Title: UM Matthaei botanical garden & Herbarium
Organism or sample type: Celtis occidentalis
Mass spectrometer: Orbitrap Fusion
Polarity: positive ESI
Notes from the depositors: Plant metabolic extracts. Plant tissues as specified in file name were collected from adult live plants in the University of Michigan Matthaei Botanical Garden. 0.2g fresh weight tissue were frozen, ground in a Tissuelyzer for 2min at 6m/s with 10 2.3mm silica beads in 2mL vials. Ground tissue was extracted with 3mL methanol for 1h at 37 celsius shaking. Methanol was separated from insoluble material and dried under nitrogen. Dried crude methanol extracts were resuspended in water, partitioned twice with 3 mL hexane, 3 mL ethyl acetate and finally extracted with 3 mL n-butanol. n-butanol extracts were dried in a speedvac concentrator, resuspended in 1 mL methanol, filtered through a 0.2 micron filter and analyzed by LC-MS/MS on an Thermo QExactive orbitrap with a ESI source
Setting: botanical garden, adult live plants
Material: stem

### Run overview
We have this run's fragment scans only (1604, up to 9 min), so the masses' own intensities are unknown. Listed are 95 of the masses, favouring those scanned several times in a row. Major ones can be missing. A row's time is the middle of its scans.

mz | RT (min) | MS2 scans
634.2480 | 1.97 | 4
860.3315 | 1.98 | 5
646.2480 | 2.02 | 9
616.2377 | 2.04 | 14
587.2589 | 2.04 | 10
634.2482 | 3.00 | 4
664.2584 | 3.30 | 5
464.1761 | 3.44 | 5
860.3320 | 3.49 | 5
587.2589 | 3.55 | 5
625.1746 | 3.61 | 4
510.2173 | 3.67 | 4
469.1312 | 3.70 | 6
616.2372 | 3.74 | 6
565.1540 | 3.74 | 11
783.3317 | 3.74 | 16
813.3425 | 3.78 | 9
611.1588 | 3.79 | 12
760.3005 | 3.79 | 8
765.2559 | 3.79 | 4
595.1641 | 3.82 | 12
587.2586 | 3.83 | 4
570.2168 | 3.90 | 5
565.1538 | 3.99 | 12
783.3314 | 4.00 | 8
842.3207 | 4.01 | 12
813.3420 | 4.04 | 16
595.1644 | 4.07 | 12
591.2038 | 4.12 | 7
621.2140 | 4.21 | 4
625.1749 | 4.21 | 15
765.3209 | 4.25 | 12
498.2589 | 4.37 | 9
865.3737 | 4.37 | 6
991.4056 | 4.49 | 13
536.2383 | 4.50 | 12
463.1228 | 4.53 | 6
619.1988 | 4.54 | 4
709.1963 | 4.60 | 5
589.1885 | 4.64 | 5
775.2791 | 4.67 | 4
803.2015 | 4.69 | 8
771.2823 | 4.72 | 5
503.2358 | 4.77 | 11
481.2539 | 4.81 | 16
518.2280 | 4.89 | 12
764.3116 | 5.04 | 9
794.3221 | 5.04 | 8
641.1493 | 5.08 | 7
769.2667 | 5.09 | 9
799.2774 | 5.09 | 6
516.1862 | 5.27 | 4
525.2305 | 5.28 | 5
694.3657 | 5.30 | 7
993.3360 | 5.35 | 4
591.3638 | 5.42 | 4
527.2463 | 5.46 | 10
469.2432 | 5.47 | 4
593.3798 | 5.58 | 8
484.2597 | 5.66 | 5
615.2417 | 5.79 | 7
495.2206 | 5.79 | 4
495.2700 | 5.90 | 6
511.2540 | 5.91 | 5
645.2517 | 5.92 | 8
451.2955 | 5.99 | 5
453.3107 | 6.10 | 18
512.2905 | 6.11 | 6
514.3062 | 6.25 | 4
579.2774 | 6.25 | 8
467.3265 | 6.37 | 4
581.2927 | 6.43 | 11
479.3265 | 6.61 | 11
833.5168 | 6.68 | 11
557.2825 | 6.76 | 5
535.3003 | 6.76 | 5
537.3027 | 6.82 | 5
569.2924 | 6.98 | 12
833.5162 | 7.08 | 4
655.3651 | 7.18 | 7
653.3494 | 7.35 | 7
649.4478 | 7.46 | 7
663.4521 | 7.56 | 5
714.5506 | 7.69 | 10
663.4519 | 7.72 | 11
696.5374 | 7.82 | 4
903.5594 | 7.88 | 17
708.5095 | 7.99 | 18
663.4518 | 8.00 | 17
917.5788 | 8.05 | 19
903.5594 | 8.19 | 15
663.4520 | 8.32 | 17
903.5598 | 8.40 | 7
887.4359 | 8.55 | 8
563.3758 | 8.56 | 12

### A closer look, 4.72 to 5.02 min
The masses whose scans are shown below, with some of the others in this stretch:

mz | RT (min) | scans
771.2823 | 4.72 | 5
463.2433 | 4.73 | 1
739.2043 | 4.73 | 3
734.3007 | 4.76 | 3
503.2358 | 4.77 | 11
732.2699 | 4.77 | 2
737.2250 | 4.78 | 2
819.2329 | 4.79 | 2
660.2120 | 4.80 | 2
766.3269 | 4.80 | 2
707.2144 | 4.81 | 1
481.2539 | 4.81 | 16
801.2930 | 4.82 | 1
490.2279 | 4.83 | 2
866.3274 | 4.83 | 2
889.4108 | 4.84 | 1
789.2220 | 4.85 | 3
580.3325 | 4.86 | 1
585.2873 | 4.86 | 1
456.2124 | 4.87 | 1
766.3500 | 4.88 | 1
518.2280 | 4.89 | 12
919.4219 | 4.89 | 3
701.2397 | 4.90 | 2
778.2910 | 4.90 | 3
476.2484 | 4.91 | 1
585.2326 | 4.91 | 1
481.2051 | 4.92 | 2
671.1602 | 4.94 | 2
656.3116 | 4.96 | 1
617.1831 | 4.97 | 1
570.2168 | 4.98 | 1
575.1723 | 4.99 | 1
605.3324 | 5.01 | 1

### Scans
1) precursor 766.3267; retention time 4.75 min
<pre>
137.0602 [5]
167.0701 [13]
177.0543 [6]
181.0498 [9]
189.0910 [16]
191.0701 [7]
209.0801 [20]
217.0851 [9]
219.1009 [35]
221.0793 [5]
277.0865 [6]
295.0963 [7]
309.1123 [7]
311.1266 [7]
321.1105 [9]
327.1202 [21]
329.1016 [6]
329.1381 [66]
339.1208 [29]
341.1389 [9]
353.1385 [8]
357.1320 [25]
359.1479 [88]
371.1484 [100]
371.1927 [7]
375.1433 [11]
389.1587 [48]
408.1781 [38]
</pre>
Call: Ion C37H52NO16+, likely [M+NH4]+ of C37H48O16; structure open. (p = 0.95).
Peak assignments: m/z 137.0602 C8H9O2+; m/z 167.0701 C9H11O3+; m/z 177.0543 C10H9O3+; m/z 181.0498 C9H9O4+; m/z 189.0910 C12H13O2+; m/z 191.0701 C11H11O3+; m/z 209.0801 C11H13O4+; m/z 217.0851 C13H13O3+; m/z 219.1009 C13H15O3+; m/z 277.0865 C18H13O3+; m/z 295.0963 C18H15O4+; m/z 309.1123 C19H17O4+; m/z 311.1266 C19H19O4+; m/z 329.1016 C18H17O6+; m/z 329.1381 C19H21O5+; m/z 341.1389 C20H21O5+; m/z 353.1385 C21H21O5+; m/z 357.1320 C20H21O6+; m/z 359.1479 C20H23O6+; m/z 371.1484 C21H23O6+; m/z 371.1927 C15H31O10+; m/z 375.1433 C20H23O7+; m/z 389.1587 C21H25O7+; m/z 408.1781 C21H28O8+•

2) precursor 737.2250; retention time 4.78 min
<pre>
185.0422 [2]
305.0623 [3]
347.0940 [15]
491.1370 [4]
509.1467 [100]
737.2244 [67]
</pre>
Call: Ion C32H42NaO18+, likely [M+Na]+ of C32H42O18; structure open. (p = 0.99).
Peak assignments: m/z 347.0940 C12H20NaO10+; m/z 509.1467 C18H30NaO15+; m/z 737.2244 C32H42NaO18+ (precursor)

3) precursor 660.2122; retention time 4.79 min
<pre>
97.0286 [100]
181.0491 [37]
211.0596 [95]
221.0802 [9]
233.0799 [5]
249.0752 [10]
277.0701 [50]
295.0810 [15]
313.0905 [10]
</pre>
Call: Ion C28H38NO17+, likely [M+NH4]+ of C28H34O17; structure open. (p = 0.99). Class: Tannins.
Peak assignments: m/z 97.0286 C5H5O2+; m/z 181.0491 C9H9O4+; m/z 211.0596 C10H11O5+; m/z 221.0802 C12H13O4+; m/z 233.0799 C13H13O4+; m/z 249.0752 C13H13O5+; m/z 277.0701 C14H13O6+; m/z 295.0810 C14H15O7+; m/z 313.0905 C14H17O8+
Chance of each structure for C28H34O17 [M+NH4]+: COc1cc(C(=O)O)ccc1OC1OC(CO)C(O)C(O)C1OC1OCC(O)(COC(=O)c2cc(OC)c(O)c(OC)c2)C1O 0.48; other 0.52

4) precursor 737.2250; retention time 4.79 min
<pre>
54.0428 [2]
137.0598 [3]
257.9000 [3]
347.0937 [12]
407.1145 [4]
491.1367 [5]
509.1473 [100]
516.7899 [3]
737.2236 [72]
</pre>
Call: Ion C32H42NaO18+, likely [M+Na]+ of C32H42O18; structure open. (p = 0.99).
Peak assignments: m/z 347.0937 C12H20NaO10+; m/z 491.1367 C18H28NaO14+; m/z 509.1473 C18H30NaO15+; m/z 737.2236 C32H42NaO18+ (precursor)

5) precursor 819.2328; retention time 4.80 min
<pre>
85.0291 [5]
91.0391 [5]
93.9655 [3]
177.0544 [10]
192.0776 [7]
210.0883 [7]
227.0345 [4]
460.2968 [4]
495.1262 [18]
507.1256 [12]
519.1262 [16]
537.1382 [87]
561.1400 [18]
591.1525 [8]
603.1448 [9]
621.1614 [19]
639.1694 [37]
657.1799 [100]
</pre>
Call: Losses from the precursor: C6H10O5 to 657.1799, C6H12O6 to 639.1694, C12H20O10 to 495.1262. Low-mass fragments fit 91.0391 C3H7O3+, 85.0291 C4H5O2+.

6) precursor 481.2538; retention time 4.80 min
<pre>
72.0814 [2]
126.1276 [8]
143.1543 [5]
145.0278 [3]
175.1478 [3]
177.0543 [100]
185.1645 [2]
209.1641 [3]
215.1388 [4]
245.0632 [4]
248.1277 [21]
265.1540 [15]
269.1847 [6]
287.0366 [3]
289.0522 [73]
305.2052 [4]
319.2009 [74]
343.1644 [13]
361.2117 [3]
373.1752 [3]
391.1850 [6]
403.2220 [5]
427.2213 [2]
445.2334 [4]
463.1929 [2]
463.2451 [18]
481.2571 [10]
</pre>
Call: Best ion formula, uncertain: C24H37N2O8+. (p = 0.56).
Peak assignments: m/z 126.1276 C8H16N+; m/z 143.1543 C8H19N2+; m/z 177.0543 C10H9O3+; m/z 248.1277 C14H18NO3+; m/z 265.1540 C14H21N2O3+; m/z 319.2009 C18H27N2O3+; m/z 343.1644 C16H25NO7+•; m/z 391.1850 C20H27N2O6+; m/z 403.2220 C22H31N2O5+; m/z 445.2334 C24H33N2O6+; m/z 463.2451 C24H35N2O7+; m/z 481.2571 C24H37N2O8+ (precursor)

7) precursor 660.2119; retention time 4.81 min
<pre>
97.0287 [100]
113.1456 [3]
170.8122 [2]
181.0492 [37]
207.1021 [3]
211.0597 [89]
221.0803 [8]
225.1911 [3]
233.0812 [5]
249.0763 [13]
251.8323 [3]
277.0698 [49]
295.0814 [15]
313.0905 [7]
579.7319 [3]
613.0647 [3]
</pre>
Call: Ion C28H38NO17+, likely [M+NH4]+ of C28H34O17; structure open. (p = 0.99). Class: Tannins.
Peak assignments: m/z 97.0287 C5H5O2+; m/z 181.0492 C9H9O4+; m/z 211.0597 C10H11O5+; m/z 221.0803 C12H13O4+; m/z 233.0812 C13H13O4+; m/z 249.0763 C13H13O5+; m/z 277.0698 C14H13O6+; m/z 295.0814 C14H15O7+; m/z 313.0905 C14H17O8+
Chance of each structure for C28H34O17 [M+NH4]+: COc1cc(C(=O)O)ccc1OC1OC(CO)C(O)C(O)C1OC1OCC(O)(COC(=O)c2cc(OC)c(O)c(OC)c2)C1O 0.48; other 0.52

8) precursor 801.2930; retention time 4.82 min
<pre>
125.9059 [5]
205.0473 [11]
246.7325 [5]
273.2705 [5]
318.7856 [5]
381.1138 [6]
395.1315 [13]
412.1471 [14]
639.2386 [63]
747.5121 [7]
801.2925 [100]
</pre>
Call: Ion C38H50NaO17+, likely [M+Na]+ of C38H50O17; structure open. (p = 0.96). Class: 2-arylbenzofuran flavonoids.
Peak assignments: m/z 205.0473 C9H10NaO4+; m/z 381.1138 C25H17O4+; m/z 395.1315 C17H24NaO9+; m/z 412.1471 C30H20O2+•; m/z 639.2386 C32H40NaO12+; m/z 801.2925 C38H50NaO17+ (precursor)
Chance of each structure for C38H50O17 [M+Na]+: COc1cc(C2Oc3c(OC)cc(CCCO)cc3C2CO)cc(OC)c1OC(CO)C(O)c1cc(OC)c(OC2OC(CO)C(O)C(O)C2O)c(OC)c1 (in silico) 0.14; other 0.86

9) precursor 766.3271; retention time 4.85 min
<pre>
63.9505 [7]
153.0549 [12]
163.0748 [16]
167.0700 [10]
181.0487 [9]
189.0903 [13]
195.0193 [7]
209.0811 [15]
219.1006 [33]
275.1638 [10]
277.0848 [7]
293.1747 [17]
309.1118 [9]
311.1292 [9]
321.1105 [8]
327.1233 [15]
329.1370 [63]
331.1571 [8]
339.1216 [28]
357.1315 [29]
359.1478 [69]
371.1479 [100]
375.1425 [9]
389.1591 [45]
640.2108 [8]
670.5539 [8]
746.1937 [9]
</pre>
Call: Ion C37H52NO16+, likely [M+NH4]+ of C37H48O16; structure open. (p = 0.95).
Peak assignments: m/z 153.0549 C8H9O3+; m/z 163.0748 C10H11O2+; m/z 167.0700 C9H11O3+; m/z 189.0903 C12H13O2+; m/z 209.0811 C11H13O4+; m/z 219.1006 C13H15O3+; m/z 275.1638 C17H23O3+; m/z 277.0848 C18H13O3+; m/z 293.1747 C17H25O4+; m/z 309.1118 C19H17O4+; m/z 311.1292 C19H19O4+; m/z 327.1233 C19H19O5+; m/z 329.1370 C19H21O5+; m/z 339.1216 C20H19O5+; m/z 359.1478 C20H23O6+; m/z 371.1479 C21H23O6+; m/z 375.1425 C20H23O7+; m/z 389.1591 C21H25O7+

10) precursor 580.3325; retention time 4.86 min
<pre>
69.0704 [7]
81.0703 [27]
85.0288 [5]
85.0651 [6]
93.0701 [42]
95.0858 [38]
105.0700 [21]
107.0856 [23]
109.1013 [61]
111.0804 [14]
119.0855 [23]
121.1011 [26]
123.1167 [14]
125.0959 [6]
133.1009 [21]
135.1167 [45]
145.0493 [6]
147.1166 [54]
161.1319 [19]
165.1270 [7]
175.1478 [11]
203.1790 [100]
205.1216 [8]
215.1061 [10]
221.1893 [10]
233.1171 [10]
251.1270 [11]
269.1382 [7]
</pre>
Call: Ion C27H50NO12+, likely [M+NH4]+ of C27H46O12; structure open. (p = 0.97). Class: Prenol lipids.
Peak assignments: m/z 69.0704 C5H9+; m/z 81.0703 C6H9+; m/z 85.0288 C4H5O2+; m/z 85.0651 C5H9O+; m/z 93.0701 C7H9+; m/z 95.0858 C7H11+; m/z 105.0700 C8H9+; m/z 107.0856 C8H11+; m/z 109.1013 C8H13+; m/z 111.0804 C7H11O+; m/z 119.0855 C9H11+; m/z 121.1011 C9H13+; m/z 123.1167 C9H15+; m/z 125.0959 C8H13O+; m/z 133.1009 C10H13+; m/z 135.1167 C10H15+; m/z 145.0493 C6H9O4+; m/z 147.1166 C11H15+; m/z 161.1319 C12H17+; m/z 165.1270 C11H17O+; m/z 175.1478 C13H19+; m/z 203.1790 C15H23+; m/z 205.1216 C13H17O2+; m/z 215.1061 C14H15O2+; m/z 221.1893 C15H25O+; m/z 233.1171 C14H17O3+; m/z 251.1270 C14H19O4+; m/z 269.1382 C14H21O5+

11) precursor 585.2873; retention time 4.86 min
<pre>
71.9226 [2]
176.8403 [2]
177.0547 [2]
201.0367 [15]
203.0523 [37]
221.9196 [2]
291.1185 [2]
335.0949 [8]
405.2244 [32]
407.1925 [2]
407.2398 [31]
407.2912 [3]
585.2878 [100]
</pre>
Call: Appears at about the same time as scan 10, and the two masses fit one molecule, C27H46O12, as [M+NH4]+ there and [M+Na]+ here. That would make the ion C27H46NaO12+.
Peak assignments: m/z 177.0547 C10H9O3+; m/z 201.0367 C6H10NaO6+; m/z 203.0523 C6H12NaO6+; m/z 291.1185 C23H15+; m/z 335.0949 C11H20NaO10+; m/z 405.2244 C21H34NaO6+; m/z 407.1925 C18H31O10+; m/z 407.2398 C21H36NaO6+; m/z 585.2878 C27H46NaO12+ (precursor)

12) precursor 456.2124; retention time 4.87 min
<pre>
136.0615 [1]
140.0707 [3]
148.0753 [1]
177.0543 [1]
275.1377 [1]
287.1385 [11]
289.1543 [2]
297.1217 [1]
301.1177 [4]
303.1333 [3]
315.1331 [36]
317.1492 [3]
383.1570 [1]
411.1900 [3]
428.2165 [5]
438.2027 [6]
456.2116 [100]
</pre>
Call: Ion C24H30N3O6+, likely [M+H]+ of C24H29N3O6; structure open. (p = 0.85). Class: Tetrapyrroles and derivatives.
Peak assignments: m/z 140.0707 C7H10NO2+; m/z 287.1385 C16H19N2O3+; m/z 289.1543 C16H21N2O3+; m/z 301.1177 C16H17N2O4+; m/z 303.1333 C16H19N2O4+; m/z 315.1331 C17H19N2O4+; m/z 317.1492 C17H21N2O4+; m/z 411.1900 C23H27N2O5+; m/z 428.2165 C23H30N3O5+; m/z 438.2027 C24H28N3O5+; m/z 456.2116 C24H30N3O6+ (precursor)

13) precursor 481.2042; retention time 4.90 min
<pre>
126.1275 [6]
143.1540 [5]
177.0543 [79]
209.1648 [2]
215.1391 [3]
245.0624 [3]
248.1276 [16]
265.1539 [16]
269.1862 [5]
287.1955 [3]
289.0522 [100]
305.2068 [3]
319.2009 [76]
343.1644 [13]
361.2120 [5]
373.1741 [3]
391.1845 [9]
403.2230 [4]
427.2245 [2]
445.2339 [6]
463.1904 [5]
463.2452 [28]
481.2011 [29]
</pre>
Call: Ion C22H34NaO10+, likely [M+Na]+ of C22H34O10; structure open. This scan alone may not settle the call. (p = 0.91).
Peak assignments: m/z 177.0543 C10H9O3+; m/z 289.0522 C9H14NaO9+; m/z 481.2011 C22H34NaO10+ (precursor)
Chance of each structure for C22H34O10 [M+Na]+: CC1=CC(O)CC(C)(C)C1C=CC(C)OC1OC(COC(=O)CC(=O)O)C(O)C(O)C1O (in silico) 0.09; CC1=C(C=CC(C)O)C(C)(C)CC(OC2OC(COC(=O)CC(=O)O)C(O)C(O)C2O)C1 (in silico) 0.03; other 0.88

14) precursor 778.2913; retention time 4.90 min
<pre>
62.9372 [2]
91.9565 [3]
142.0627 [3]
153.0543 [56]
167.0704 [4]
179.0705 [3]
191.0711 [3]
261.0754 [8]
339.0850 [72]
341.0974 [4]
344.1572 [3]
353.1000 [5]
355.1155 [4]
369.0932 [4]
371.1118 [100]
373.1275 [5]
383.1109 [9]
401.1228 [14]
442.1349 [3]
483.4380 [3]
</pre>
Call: Best ion formula, uncertain: C37H48NO17+. This scan alone may not settle the call. (p = 0.71).
Peak assignments: m/z 153.0543 C8H9O3+; m/z 167.0704 C9H11O3+; m/z 261.0754 C14H13O5+; m/z 339.0850 C19H15O6+; m/z 371.1118 C20H19O7+; m/z 373.1275 C20H21O7+; m/z 383.1109 C21H19O7+; m/z 401.1228 C21H21O8+

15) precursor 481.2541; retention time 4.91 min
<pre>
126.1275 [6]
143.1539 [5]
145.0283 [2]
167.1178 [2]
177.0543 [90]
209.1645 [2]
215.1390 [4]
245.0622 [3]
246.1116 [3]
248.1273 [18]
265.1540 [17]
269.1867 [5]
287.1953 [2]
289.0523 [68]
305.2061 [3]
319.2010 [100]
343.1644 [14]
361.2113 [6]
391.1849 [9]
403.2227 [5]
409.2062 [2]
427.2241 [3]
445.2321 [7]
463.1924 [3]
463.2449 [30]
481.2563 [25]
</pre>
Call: Best ion formula, uncertain: C24H37N2O8+. (p = 0.56).
Peak assignments: m/z 126.1275 C8H16N+; m/z 143.1539 C8H19N2+; m/z 177.0543 C10H9O3+; m/z 248.1273 C14H18NO3+; m/z 265.1540 C14H21N2O3+; m/z 269.1867 C14H25N2O3+; m/z 319.2010 C18H27N2O3+; m/z 343.1644 C16H25NO7+•; m/z 361.2113 C20H29N2O4+; m/z 391.1849 C20H27N2O6+; m/z 403.2227 C22H31N2O5+; m/z 445.2321 C24H33N2O6+; m/z 463.2449 C24H35N2O7+; m/z 481.2563 C24H37N2O8+ (precursor)

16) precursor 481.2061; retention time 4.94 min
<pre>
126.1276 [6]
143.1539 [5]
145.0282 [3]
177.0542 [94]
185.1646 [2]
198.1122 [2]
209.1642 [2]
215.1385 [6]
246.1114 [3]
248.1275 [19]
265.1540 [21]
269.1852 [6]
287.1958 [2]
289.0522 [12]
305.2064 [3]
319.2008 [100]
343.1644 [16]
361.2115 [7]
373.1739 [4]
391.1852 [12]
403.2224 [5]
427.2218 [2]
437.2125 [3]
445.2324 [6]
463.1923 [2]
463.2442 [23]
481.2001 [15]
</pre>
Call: Best ion formula, uncertain: C22H34NaO10+. This scan alone may not settle the call.

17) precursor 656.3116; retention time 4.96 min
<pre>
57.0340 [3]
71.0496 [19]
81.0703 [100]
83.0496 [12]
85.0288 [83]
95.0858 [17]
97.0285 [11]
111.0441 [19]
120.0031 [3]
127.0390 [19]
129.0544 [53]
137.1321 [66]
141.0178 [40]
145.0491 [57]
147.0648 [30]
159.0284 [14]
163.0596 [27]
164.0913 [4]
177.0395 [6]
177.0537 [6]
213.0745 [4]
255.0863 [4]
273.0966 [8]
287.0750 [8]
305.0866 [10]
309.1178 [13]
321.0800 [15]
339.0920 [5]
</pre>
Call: Ion C28H50NO16+, likely [M+NH4]+ of C28H46O16; structure open. (p = 0.99). Class: Organooxygen compounds.
Peak assignments: m/z 71.0496 C4H7O+; m/z 81.0703 C6H9+; m/z 83.0496 C5H7O+; m/z 85.0288 C4H5O2+; m/z 95.0858 C7H11+; m/z 97.0285 C5H5O2+; m/z 111.0441 C6H7O2+; m/z 127.0390 C6H7O3+; m/z 129.0544 C6H9O3+; m/z 137.1321 C10H17+; m/z 141.0178 C6H5O4+; m/z 145.0491 C6H9O4+; m/z 147.0648 C6H11O4+; m/z 159.0284 C6H7O5+; m/z 163.0596 C6H11O5+; m/z 164.0913 C6H14NO4+; m/z 177.0395 C6H9O6+; m/z 255.0863 C12H15O6+; m/z 273.0966 C12H17O7+; m/z 287.0750 C12H15O8+; m/z 305.0866 C12H17O9+; m/z 309.1178 C12H21O9+; m/z 339.0920 C12H19O11+

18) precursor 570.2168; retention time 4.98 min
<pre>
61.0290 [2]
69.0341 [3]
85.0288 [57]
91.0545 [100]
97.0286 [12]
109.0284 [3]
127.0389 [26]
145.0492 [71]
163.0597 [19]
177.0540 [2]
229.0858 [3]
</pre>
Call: [M+NH4]+ of C26H32O13; a weak lead is O=C(OCc1ccccc1)c1ccccc1OC1OC(COC2OC(CO)C(O)C(O)C2O)C(O)C(O)C1O or something close to it. (p = 0.52).
Peak assignments: m/z 85.0288 C4H5O2+; m/z 91.0545 C7H7+; m/z 97.0286 C5H5O2+; m/z 127.0389 C6H7O3+; m/z 145.0492 C6H9O4+; m/z 163.0597 C6H11O5+
Chance of each structure for C26H32O13 [M+NH4]+: O=C(OCc1ccccc1)c1ccccc1OC1OC(COC2OC(CO)C(O)C(O)C2O)C(O)C(O)C1O 0.18; other 0.82

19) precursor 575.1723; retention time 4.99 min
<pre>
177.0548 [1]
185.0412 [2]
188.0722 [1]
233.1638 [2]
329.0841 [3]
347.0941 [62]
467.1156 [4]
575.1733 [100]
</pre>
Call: Comes out with scan 18, and together they fit one molecule, C26H32O13, as [M+NH4]+ there and [M+Na]+ here. The ion is then C26H32NaO13+.
Peak assignments: m/z 329.0841 C12H18NaO9+; m/z 347.0941 C12H20NaO10+; m/z 467.1156 C19H24NaO12+; m/z 575.1733 C26H32NaO13+ (precursor)

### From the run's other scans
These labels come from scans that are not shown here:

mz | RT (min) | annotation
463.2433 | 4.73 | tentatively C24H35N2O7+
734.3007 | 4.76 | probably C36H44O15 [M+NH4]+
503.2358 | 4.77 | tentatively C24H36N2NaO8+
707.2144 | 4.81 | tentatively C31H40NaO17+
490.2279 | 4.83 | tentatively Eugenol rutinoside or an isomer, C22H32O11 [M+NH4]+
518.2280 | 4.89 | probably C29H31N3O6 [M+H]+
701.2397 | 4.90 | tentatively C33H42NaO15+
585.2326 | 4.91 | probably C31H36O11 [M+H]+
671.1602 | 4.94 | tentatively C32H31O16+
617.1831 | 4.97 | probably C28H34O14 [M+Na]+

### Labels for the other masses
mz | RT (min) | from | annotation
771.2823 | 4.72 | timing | probably [M+Na]+ of the molecule that gives 766.3269 (C37H48O16)
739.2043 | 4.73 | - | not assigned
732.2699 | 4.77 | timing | probably [M+NH4]+ of the molecule that gives 737.2250 (C32H42O18)
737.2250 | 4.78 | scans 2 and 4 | probably C32H42O18 [M+Na]+
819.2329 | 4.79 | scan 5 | not assigned
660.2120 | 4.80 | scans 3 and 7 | probably C28H34O17 [M+NH4]+
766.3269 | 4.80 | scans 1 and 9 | probably C37H48O16 [M+NH4]+
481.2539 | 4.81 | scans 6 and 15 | tentatively C24H37N2O8+
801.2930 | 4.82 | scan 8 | probably C38H50O17 [M+Na]+
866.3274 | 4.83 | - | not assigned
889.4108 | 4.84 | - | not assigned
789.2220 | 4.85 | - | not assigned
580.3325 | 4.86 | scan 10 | probably C27H46O12 [M+NH4]+
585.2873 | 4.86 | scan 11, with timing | probably [M+Na]+ of the molecule that gives 580.3325 (C27H46O12)
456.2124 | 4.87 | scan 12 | probably C24H29N3O6 [M+H]+
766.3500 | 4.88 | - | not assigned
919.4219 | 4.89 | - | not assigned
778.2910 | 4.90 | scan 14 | tentatively C37H48NO17+
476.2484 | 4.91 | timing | probably [M+NH4]+ of the molecule that gives 481.2051 (C22H34O10)
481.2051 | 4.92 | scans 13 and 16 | probably C22H34O10 [M+Na]+
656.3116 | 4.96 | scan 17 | probably C28H46O16 [M+NH4]+
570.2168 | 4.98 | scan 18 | tentatively O=C(OCc1ccccc1)c1ccccc1OC1OC(COC2OC(CO)C(O)C(O)C2O)C(O)C(O)C1O or an isomer, C26H32O13 [M+NH4]+
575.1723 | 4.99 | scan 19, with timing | probably [M+Na]+ of the molecule that gives 570.2168 (C26H32O13)
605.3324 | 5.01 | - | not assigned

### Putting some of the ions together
- At 4.78 min, 2 masses probably come from one molecule, C32H42O18: 737.2250 [M+Na]+ and 732.2699 [M+NH4]+.
- At 4.80 min, 2 masses probably come from one molecule, C37H48O16: 766.3269 [M+NH4]+ and 771.2823 [M+Na]+.
- At 4.86 min, 2 masses probably come from one molecule, C27H46O12: 580.3325 [M+NH4]+ and 585.2873 [M+Na]+.
- At 4.92 min, 2 masses probably come from one molecule, C22H34O10: 481.2051 [M+Na]+ and 476.2484 [M+NH4]+.
- At 4.98 min, 2 masses probably come from one molecule, tentatively O=C(OCc1ccccc1)c1ccccc1OC1OC(COC2OC(CO)C(O)C(O)C2O)C(O)C(O)C1O or an isomer (C26H32O13): 570.2168 [M+NH4]+ and 575.1723 [M+Na]+.